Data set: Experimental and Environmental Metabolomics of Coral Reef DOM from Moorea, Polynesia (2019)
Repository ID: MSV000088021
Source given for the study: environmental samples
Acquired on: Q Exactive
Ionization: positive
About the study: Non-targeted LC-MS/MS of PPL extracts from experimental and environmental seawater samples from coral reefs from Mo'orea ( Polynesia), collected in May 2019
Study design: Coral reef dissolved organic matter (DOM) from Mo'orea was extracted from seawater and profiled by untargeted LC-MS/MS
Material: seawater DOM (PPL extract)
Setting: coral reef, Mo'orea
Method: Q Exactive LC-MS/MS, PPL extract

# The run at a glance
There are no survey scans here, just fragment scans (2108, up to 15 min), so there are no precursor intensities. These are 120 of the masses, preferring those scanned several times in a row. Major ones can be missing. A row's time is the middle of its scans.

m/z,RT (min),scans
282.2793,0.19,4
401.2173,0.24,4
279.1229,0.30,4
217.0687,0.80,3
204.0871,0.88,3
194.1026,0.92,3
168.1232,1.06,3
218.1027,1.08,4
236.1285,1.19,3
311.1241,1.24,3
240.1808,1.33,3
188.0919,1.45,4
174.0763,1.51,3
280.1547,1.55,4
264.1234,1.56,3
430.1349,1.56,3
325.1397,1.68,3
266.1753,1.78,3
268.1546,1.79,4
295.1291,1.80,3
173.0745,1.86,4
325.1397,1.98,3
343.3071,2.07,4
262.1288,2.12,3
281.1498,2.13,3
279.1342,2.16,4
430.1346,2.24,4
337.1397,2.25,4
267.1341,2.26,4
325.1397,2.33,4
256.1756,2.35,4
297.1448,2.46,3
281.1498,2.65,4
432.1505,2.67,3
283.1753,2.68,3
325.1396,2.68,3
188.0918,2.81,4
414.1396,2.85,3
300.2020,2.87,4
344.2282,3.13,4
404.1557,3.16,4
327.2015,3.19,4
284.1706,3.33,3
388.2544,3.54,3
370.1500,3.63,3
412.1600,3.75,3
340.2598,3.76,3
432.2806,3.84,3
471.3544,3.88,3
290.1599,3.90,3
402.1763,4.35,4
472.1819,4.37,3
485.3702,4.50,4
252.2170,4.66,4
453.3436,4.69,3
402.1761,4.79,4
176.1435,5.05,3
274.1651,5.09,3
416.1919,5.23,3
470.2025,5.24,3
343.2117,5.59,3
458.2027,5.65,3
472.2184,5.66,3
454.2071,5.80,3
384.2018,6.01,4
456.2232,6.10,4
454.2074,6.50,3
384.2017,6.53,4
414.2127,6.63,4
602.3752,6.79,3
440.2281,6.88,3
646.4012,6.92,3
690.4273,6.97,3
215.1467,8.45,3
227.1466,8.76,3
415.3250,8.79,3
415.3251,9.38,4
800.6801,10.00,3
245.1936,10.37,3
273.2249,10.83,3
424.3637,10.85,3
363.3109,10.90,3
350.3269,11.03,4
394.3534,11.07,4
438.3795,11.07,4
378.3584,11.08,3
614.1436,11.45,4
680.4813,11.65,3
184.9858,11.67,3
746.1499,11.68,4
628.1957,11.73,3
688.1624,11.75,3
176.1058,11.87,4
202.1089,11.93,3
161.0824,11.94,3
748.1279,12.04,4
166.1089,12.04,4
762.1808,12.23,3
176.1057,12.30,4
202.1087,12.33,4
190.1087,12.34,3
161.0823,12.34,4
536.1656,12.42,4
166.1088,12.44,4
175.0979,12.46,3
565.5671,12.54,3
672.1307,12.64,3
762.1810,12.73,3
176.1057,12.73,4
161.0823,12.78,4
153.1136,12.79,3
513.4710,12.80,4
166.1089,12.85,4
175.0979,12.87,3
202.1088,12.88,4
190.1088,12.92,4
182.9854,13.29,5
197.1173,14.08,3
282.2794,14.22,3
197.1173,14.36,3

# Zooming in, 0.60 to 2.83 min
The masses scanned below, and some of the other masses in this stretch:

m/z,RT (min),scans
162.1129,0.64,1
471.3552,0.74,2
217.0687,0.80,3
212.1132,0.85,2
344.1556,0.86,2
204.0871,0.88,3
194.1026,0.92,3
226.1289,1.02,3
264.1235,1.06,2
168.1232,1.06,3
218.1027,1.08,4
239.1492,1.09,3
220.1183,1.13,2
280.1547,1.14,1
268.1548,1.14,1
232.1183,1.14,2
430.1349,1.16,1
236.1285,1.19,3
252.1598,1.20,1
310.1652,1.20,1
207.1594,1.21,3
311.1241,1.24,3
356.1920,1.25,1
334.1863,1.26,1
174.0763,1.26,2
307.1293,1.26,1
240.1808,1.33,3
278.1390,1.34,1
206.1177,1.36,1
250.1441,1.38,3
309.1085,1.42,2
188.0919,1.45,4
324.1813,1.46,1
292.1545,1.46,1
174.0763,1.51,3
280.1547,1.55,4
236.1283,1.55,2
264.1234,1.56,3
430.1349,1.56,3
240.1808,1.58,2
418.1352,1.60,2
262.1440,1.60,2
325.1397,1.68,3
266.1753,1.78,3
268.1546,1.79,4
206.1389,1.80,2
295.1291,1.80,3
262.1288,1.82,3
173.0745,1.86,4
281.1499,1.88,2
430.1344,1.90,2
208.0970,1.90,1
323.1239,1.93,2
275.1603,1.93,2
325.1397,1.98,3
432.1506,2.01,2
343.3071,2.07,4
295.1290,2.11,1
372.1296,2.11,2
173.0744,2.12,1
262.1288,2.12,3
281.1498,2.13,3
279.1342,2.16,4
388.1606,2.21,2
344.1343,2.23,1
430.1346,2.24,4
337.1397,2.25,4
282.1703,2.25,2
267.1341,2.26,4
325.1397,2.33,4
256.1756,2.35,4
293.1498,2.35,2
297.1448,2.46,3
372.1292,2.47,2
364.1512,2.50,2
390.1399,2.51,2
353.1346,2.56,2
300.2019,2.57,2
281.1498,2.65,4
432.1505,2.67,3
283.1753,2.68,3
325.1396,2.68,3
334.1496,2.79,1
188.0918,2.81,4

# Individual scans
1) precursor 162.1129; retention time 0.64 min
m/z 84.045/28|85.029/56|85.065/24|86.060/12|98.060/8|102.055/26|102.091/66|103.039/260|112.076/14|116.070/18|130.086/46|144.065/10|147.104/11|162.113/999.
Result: Composition C7H16NO3+; not identified further. Likely class: Organonitrogen compounds.
Peak formulas, by exact mass:
  84.045: C4H6NO+
  85.029: C4H5O2+
  85.065: C5H9O+
  86.060: C4H8NO+
  102.055: C4H8NO2+
  102.091: C5H12NO+
  103.039: C4H7O3+
  112.076: C6H10NO+
  116.070: C5H10NO2+
  130.086: C6H12NO2+
  162.113: C7H16NO3+ precursor

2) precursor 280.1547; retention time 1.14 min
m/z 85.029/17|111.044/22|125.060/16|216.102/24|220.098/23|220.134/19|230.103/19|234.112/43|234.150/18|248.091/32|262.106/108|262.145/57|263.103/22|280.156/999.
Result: Best ion formula, uncertain: C15H22NO4+.
Peak formulas, by exact mass:
  85.029: C4H5O2+
  111.044: C6H7O2+
  125.060: C7H9O2+
  216.102: C13H14NO2+
  220.098: C12H14NO3+
  220.134: C13H18NO2+
  234.112: C13H16NO3+
  234.150: C14H20NO2+
  262.145: C15H20NO3+
  280.156: C15H22NO4+ precursor

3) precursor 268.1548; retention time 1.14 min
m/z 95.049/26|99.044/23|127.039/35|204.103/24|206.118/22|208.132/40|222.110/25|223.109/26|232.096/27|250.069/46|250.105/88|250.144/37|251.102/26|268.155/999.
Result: C14H22NO4+; most likely C14H21NO4 as [M+H]+. No structure assigned.
Peak formulas, by exact mass:
  95.049: C6H7O+
  99.044: C5H7O2+
  127.039: C6H7O3+
  204.103: C12H14NO2+
  206.118: C12H16NO2+
  250.144: C14H20NO3+
  268.155: C14H22NO4+ precursor

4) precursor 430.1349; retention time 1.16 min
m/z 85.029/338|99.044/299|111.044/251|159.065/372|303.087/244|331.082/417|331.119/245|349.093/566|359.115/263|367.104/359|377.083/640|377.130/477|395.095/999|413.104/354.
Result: C18H24NO11+; most likely C18H20O11 as [M+NH4]+. No structure assigned.
Peak formulas, by exact mass:
  85.029: C4H5O2+
  99.044: C5H7O2+
  111.044: C6H7O2+
  159.065: C7H11O4+
  303.087: C16H15O6+
  331.082: C17H15O7+
  349.093: C17H17O8+
  367.104: C17H19O9+

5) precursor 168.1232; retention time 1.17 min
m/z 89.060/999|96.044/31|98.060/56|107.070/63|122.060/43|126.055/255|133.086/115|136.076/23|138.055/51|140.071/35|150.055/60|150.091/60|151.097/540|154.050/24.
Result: Likely Triethylene glycol, OCCOCCOCCO (C6H14O4, [M+NH4]+). Likely class: Organooxygen compounds.
Ranked candidates for C6H14O4 [M+NH4]+:
  Triethylene glycol, OCCOCCOCCO 80%
  not listed 20%
Peak formulas, by exact mass:
  89.060: C4H9O2+ (piece *CCOCCO)
  107.070: C4H11O3+ (piece *OCCOCCO)
  133.086: C6H13O3+
  151.097: C6H15O4+

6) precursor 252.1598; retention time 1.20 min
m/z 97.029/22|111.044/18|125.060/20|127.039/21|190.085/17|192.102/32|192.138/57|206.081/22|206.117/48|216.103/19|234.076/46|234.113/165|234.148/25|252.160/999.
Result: Best ion formula, uncertain: C14H22NO3+.
Peak formulas, by exact mass:
  97.029: C5H5O2+
  111.044: C6H7O2+
  125.060: C7H9O2+
  127.039: C6H7O3+
  190.085: C11H12NO2+
  192.102: C11H14NO2+
  192.138: C12H18NO+
  206.117: C12H16NO2+
  234.148: C14H20NO2+
  252.160: C14H22NO3+ precursor

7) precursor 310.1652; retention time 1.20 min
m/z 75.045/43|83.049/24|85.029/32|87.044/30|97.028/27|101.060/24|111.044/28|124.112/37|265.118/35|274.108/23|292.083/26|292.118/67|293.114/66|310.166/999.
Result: Best ion formula, uncertain: C16H24NO5+.
Peak formulas, by exact mass:
  75.045: C3H7O2+
  83.049: C5H7O+
  85.029: C4H5O2+
  87.044: C4H7O2+
  97.028: C5H5O2+
  101.060: C5H9O2+
  111.044: C6H7O2+
  124.112: C8H14N+
  310.166: C16H24NO5+ precursor

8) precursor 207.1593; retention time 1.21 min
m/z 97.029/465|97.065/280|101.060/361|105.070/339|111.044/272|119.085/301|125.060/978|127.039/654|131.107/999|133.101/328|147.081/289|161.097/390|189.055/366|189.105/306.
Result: Fragments with one fitting formula: 131.107 C7H15O2+.

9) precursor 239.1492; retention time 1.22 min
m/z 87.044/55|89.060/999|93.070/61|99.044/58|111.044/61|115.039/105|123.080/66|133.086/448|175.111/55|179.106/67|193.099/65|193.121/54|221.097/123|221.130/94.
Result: Fragments with one fitting formula: 133.086 C6H13O3+, 89.060 C4H9O2+. Often a marker: 133.086 (polyethylene glycol unit), 89.060 (polyethylene glycol unit); isomers are possible. Tentative formulas, best first: C10H23O6+, score 0.50.

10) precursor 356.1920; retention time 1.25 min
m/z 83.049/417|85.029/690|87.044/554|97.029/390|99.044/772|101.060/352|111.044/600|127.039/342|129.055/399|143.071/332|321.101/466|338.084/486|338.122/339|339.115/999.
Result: C14H30NO9+; most likely C14H26O9 as [M+NH4]+. No structure assigned.
Peak formulas, by exact mass:
  83.049: C5H7O+
  85.029: C4H5O2+
  87.044: C4H7O2+
  97.029: C5H5O2+
  99.044: C5H7O2+
  101.060: C5H9O2+
  111.044: C6H7O2+
  127.039: C6H7O3+
  129.055: C6H9O3+
  143.071: C7H11O3+

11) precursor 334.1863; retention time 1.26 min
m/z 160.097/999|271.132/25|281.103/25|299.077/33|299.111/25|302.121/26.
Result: Best ion formula, uncertain: C15H28NO7+. Another ion of the same compound would help confirm this.
Peak formulas, by exact mass:
  160.097: C7H14NO3+

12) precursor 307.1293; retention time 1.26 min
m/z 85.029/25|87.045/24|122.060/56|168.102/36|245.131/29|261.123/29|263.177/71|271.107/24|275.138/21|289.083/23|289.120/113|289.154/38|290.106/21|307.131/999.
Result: Losses from the precursor: H2O to 289.120, CH2O2 to 261.123. Fragments with one fitting formula: 122.060 C7H8NO+, 87.045 C4H7O2+, 85.029 C4H5O2+.

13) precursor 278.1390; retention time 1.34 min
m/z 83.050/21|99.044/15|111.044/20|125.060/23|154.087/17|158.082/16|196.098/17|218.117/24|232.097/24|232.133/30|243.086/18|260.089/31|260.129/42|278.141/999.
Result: Losses from the precursor: H2O to 260.129, CH2O2 to 232.133, C2H6O to 232.097, C2H4O2 to 218.117. Fragments with one fitting formula: 158.082 C7H12NO3+, 154.087 C8H12NO2+, 125.060 C7H9O2+, 111.044 C6H7O2+, 99.044 C5H7O2+, 83.050 C5H7O+.

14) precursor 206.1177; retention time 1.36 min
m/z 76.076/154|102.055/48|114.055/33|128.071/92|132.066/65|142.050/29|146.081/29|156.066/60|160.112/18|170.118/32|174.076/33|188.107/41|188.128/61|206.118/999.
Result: Composition C12H16NO2+; not identified further.
Peak formulas, by exact mass:
  76.076: C3H10NO+
  102.055: C4H8NO2+
  114.055: C5H8NO2+
  128.071: C6H10NO2+
  160.112: C11H14N+
  188.107: C12H14NO+
  206.118: C12H16NO2+ precursor

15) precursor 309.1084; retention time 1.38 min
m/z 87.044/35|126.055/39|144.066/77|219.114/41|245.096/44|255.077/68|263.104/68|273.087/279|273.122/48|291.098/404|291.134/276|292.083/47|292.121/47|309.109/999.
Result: C14H17N2O6+; most likely C14H16N2O6 as [M+H]+. No structure assigned.
Peak formulas, by exact mass:
  87.044: C4H7O2+
  126.055: C6H8NO2+
  144.066: C6H10NO3+
  219.114: C12H15N2O2+
  255.077: C14H11N2O3+
  263.104: C13H15N2O4+
  273.087: C14H13N2O4+
  291.098: C14H15N2O5+
  292.083: C14H14NO6+
  309.109: C14H17N2O6+ precursor

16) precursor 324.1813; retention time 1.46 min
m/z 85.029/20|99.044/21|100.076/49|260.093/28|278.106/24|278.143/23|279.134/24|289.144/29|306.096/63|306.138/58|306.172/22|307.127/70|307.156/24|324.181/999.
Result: Best ion formula, uncertain: C17H26NO5+. This scan alone may not settle the call.

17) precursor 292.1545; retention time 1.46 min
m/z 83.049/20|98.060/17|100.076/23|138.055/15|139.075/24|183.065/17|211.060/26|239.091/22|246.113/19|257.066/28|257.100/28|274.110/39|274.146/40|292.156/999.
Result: Composition C16H22NO4+; not identified further.
Peak formulas, by exact mass:
  83.049: C5H7O+
  98.060: C5H8NO+
  100.076: C5H10NO+
  138.055: C7H8NO2+
  139.075: C8H11O2+
  183.065: C9H11O4+
  246.113: C14H16NO3+
  292.156: C16H22NO4+ precursor

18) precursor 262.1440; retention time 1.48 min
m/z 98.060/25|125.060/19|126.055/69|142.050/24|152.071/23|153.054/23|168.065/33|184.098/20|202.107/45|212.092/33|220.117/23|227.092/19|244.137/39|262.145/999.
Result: Best ion formula, uncertain: C15H20NO3+.
Peak formulas, by exact mass:
  98.060: C5H8NO+
  125.060: C7H9O2+
  126.055: C6H8NO2+
  142.050: C6H8NO3+
  152.071: C8H10NO2+
  153.054: C8H9O3+
  168.065: C8H10NO3+
  184.098: C9H14NO3+
  262.145: C15H20NO3+ precursor

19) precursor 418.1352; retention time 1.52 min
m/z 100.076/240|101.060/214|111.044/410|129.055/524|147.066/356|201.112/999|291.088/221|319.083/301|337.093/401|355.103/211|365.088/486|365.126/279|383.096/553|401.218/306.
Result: Best ion formula, uncertain: C17H24NO11+.
Peak formulas, by exact mass:
  101.060: C5H9O2+
  111.044: C6H7O2+
  129.055: C6H9O3+
  147.066: C6H11O4+
  201.112: C10H17O4+
  291.088: C15H15O6+
  319.083: C16H15O7+
  337.093: C16H17O8+
  355.103: C16H19O9+
  365.088: C17H17O9+

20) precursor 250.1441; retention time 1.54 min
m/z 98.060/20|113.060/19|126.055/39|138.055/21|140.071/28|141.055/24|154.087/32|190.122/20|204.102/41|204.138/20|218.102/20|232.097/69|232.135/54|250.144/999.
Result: Composition C14H20NO3+; not identified further.
Peak formulas, by exact mass:
  98.060: C5H8NO+
  113.060: C6H9O2+
  126.055: C6H8NO2+
  138.055: C7H8NO2+
  140.071: C7H10NO2+
  141.055: C7H9O3+
  154.087: C8H12NO2+
  190.122: C12H16NO+
  204.102: C12H14NO2+
  204.138: C13H18NO+
  250.144: C14H20NO3+ precursor

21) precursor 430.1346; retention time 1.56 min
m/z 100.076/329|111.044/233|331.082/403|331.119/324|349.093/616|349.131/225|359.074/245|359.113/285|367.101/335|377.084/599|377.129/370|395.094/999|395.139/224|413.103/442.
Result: Composition C18H24NO11+; not identified further.
Peak formulas, by exact mass:
  111.044: C6H7O2+
  331.082: C17H15O7+
  349.093: C17H17O8+
  367.101: C17H19O9+

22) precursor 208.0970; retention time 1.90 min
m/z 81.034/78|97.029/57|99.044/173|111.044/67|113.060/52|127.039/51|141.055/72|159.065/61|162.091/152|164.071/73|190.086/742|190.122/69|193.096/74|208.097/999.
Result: C11H14NO3+; most likely C11H13NO3 as [M+H]+. No structure assigned.
Peak formulas, by exact mass:
  81.034: C5H5O+
  97.029: C5H5O2+
  99.044: C5H7O2+
  111.044: C6H7O2+
  113.060: C6H9O2+
  127.039: C6H7O3+
  141.055: C7H9O3+
  162.091: C10H12NO+
  164.071: C9H10NO2+
  190.086: C11H12NO2+
  208.097: C11H14NO3+ precursor

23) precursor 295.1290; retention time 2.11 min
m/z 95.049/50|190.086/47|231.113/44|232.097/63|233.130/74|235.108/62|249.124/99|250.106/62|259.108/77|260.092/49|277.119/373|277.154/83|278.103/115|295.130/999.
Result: Composition C14H19N2O5+; not identified further.
Peak formulas, by exact mass:
  95.049: C6H7O+
  190.086: C11H12NO2+
  231.113: C13H15N2O2+
  232.097: C13H14NO3+
  233.130: C13H17N2O2+
  235.108: C12H15N2O3+
  249.124: C13H17N2O3+
  259.108: C14H15N2O3+
  260.092: C14H14NO4+
  277.119: C14H17N2O4+
  278.103: C14H16NO5+
  295.130: C14H19N2O5+ precursor

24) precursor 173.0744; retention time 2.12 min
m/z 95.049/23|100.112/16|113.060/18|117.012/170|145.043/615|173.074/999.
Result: C7H13N2OS+; most likely C7H12N2OS as [M+H]+. No structure assigned.
Peak formulas, by exact mass:
  117.012: C3H5N2OS+
  145.043: C5H9N2OS+
  173.074: C7H13N2OS+ precursor

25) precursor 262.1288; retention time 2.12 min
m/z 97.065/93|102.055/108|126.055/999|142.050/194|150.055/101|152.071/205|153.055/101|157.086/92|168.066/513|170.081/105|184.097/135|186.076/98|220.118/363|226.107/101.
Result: Composition C11H20NO6+; not identified further.
Peak formulas, by exact mass:
  97.065: C6H9O+
  102.055: C4H8NO2+
  126.055: C6H8NO2+
  142.050: C6H8NO3+
  150.055: C8H8NO2+
  152.071: C8H10NO2+
  153.055: C8H9O3+
  157.086: C8H13O3+
  168.066: C8H10NO3+
  170.081: C8H12NO3+
  184.097: C9H14NO3+
  186.076: C8H12NO4+
  220.118: C9H18NO5+
  226.107: C11H16NO4+

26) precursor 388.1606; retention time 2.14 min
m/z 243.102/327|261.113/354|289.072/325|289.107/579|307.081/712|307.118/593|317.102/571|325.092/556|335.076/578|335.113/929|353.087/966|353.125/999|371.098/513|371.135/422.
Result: C17H26NO9+; most likely C17H22O9 as [M+NH4]+. No structure assigned.
Peak formulas, by exact mass:
  243.102: C15H15O3+
  261.113: C15H17O4+
  289.072: C15H13O6+
  289.107: C16H17O5+
  307.081: C15H15O7+
  307.118: C16H19O6+
  317.102: C17H17O6+
  325.092: C15H17O8+
  335.113: C17H19O7+
  353.125: C17H21O8+
  371.135: C17H23O9+

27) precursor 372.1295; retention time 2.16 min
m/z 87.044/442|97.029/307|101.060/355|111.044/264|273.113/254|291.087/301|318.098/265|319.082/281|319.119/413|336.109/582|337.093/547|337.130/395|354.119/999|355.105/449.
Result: Composition C16H22NO9+; not identified further.
Peak formulas, by exact mass:
  87.044: C4H7O2+
  97.029: C5H5O2+
  101.060: C5H9O2+
  111.044: C6H7O2+
  291.087: C15H15O6+
  318.098: C16H16NO6+
  319.082: C16H15O7+
  336.109: C16H18NO7+
  337.093: C16H17O8+
  354.119: C16H20NO8+

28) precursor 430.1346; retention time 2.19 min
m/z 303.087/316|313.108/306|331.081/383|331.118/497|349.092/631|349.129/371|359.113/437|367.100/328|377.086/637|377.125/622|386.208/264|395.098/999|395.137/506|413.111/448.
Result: C18H24NO11+; most likely C18H20O11 as [M+NH4]+. No structure assigned.
Peak formulas, by exact mass:
  303.087: C16H15O6+
  331.081: C17H15O7+
  349.092: C17H17O8+
  377.086: C18H17O9+
  395.098: C18H19O10+

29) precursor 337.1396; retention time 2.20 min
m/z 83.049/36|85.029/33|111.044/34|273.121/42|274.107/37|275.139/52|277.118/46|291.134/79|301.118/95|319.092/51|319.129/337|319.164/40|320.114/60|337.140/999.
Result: C16H21N2O6+; most likely C16H20N2O6 as [M+H]+. No structure assigned.
Peak formulas, by exact mass:
  83.049: C5H7O+
  85.029: C4H5O2+
  111.044: C6H7O2+
  273.121: C12H19NO6+•
  274.107: C15H16NO4+
  275.139: C15H19N2O3+
  277.118: C14H17N2O4+
  291.134: C15H19N2O4+
  301.118: C16H17N2O4+
  319.129: C16H19N2O5+
  320.114: C16H18NO6+
  337.140: C16H21N2O6+ precursor

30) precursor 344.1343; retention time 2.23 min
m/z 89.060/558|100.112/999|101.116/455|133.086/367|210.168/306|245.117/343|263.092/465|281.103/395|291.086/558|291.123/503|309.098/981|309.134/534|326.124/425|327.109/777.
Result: Composition C15H22NO8+; not identified further.
Peak formulas, by exact mass:
  89.060: C4H9O2+
  133.086: C6H13O3+
  263.092: C14H15O5+
  281.103: C14H17O6+
  291.086: C15H15O6+
  309.098: C15H17O7+
  326.124: C15H20NO7+
  327.109: C15H19O8+

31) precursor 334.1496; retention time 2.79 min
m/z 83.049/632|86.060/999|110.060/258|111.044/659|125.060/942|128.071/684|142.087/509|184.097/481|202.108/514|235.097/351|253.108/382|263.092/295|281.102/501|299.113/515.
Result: Composition C14H24NO8+; not identified further.
Peak formulas, by exact mass:
  83.049: C5H7O+
  111.044: C6H7O2+
  125.060: C7H9O2+
  184.097: C9H14NO3+
  202.108: C9H16NO4+
  235.097: C13H15O4+
  253.108: C13H17O5+
  263.092: C14H15O5+
  281.102: C14H17O6+
  299.113: C14H19O7+

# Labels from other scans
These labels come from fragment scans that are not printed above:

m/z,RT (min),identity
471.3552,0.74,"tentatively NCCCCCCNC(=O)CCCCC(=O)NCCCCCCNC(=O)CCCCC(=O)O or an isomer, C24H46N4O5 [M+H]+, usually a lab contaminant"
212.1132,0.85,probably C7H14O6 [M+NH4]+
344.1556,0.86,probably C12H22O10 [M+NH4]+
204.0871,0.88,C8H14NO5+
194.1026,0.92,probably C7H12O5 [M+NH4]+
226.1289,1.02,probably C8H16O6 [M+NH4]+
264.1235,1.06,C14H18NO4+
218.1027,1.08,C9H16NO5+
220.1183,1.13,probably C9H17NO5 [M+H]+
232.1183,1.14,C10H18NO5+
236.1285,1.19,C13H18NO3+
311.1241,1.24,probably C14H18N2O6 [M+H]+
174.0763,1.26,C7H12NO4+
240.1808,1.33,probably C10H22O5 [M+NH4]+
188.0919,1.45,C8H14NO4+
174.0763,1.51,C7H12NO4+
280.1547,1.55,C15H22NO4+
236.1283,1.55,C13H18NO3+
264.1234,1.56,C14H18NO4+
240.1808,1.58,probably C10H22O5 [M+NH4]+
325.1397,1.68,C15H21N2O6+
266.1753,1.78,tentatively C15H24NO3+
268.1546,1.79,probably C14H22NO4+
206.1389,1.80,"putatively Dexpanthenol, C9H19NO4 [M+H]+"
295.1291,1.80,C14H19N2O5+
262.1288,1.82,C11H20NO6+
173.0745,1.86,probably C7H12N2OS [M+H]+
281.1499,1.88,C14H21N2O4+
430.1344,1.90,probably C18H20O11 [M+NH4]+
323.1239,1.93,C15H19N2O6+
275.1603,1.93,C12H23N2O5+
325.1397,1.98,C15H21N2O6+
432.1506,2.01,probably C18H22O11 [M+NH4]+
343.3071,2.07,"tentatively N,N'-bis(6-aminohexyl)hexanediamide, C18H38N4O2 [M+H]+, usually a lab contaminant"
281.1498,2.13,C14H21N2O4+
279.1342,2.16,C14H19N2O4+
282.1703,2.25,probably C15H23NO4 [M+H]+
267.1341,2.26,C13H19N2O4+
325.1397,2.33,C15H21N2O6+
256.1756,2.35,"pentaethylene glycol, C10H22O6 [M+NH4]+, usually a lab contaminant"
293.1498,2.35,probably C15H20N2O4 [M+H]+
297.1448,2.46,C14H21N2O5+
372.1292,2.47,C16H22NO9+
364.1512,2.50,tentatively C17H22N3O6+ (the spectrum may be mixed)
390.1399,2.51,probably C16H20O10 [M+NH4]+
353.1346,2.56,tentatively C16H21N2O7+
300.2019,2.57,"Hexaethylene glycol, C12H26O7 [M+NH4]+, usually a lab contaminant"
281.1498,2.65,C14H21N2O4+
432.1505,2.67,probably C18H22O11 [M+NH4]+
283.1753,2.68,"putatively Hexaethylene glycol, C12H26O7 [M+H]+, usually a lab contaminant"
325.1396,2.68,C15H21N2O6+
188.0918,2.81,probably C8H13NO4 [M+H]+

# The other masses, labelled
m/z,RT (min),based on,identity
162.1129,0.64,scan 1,C7H16NO3+
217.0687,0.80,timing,probably [M+Na]+ of the molecule that gives 212.1132 (C7H14O6)
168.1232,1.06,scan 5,"likely Triethylene glycol, C6H14O4 [M+NH4]+, usually a lab contaminant"
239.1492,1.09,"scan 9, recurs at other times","not assigned (perhaps background, or a peak's tail)"
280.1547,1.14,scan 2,tentatively C15H22NO4+
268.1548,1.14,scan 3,probably C14H21NO4 [M+H]+
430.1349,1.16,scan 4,probably C18H20O11 [M+NH4]+
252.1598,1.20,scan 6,tentatively C14H22NO3+
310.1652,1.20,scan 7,tentatively C16H24NO5+
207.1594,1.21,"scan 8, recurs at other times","not assigned (perhaps background, or a peak's tail)"
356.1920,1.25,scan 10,probably C14H26O9 [M+NH4]+
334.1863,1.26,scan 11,tentatively C15H28NO7+
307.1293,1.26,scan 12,not assigned
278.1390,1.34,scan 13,not assigned
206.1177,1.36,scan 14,C12H16NO2+
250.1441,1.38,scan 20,C14H20NO3+
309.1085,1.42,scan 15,probably C14H16N2O6 [M+H]+
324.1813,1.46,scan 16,tentatively C17H26NO5+
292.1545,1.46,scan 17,C16H22NO4+
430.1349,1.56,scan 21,C18H24NO11+
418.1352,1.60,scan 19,tentatively C17H24NO11+
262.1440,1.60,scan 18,tentatively C15H20NO3+
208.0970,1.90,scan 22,probably C11H13NO3 [M+H]+
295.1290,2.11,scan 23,C14H19N2O5+
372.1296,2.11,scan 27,C16H22NO9+
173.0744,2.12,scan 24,probably C7H12N2OS [M+H]+
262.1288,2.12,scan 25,C11H20NO6+
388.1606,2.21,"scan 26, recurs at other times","probably C17H22O9 [M+NH4]+ (perhaps background, or a peak's tail)"
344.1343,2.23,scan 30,C15H22NO8+
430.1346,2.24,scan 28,probably C18H20O11 [M+NH4]+
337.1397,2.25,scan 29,probably C16H20N2O6 [M+H]+
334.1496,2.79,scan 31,C14H24NO8+

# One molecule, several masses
- At 0.85 min, 2 masses probably come from one molecule, C7H14O6: 212.1132 [M+NH4]+ and 217.0687 [M+Na]+.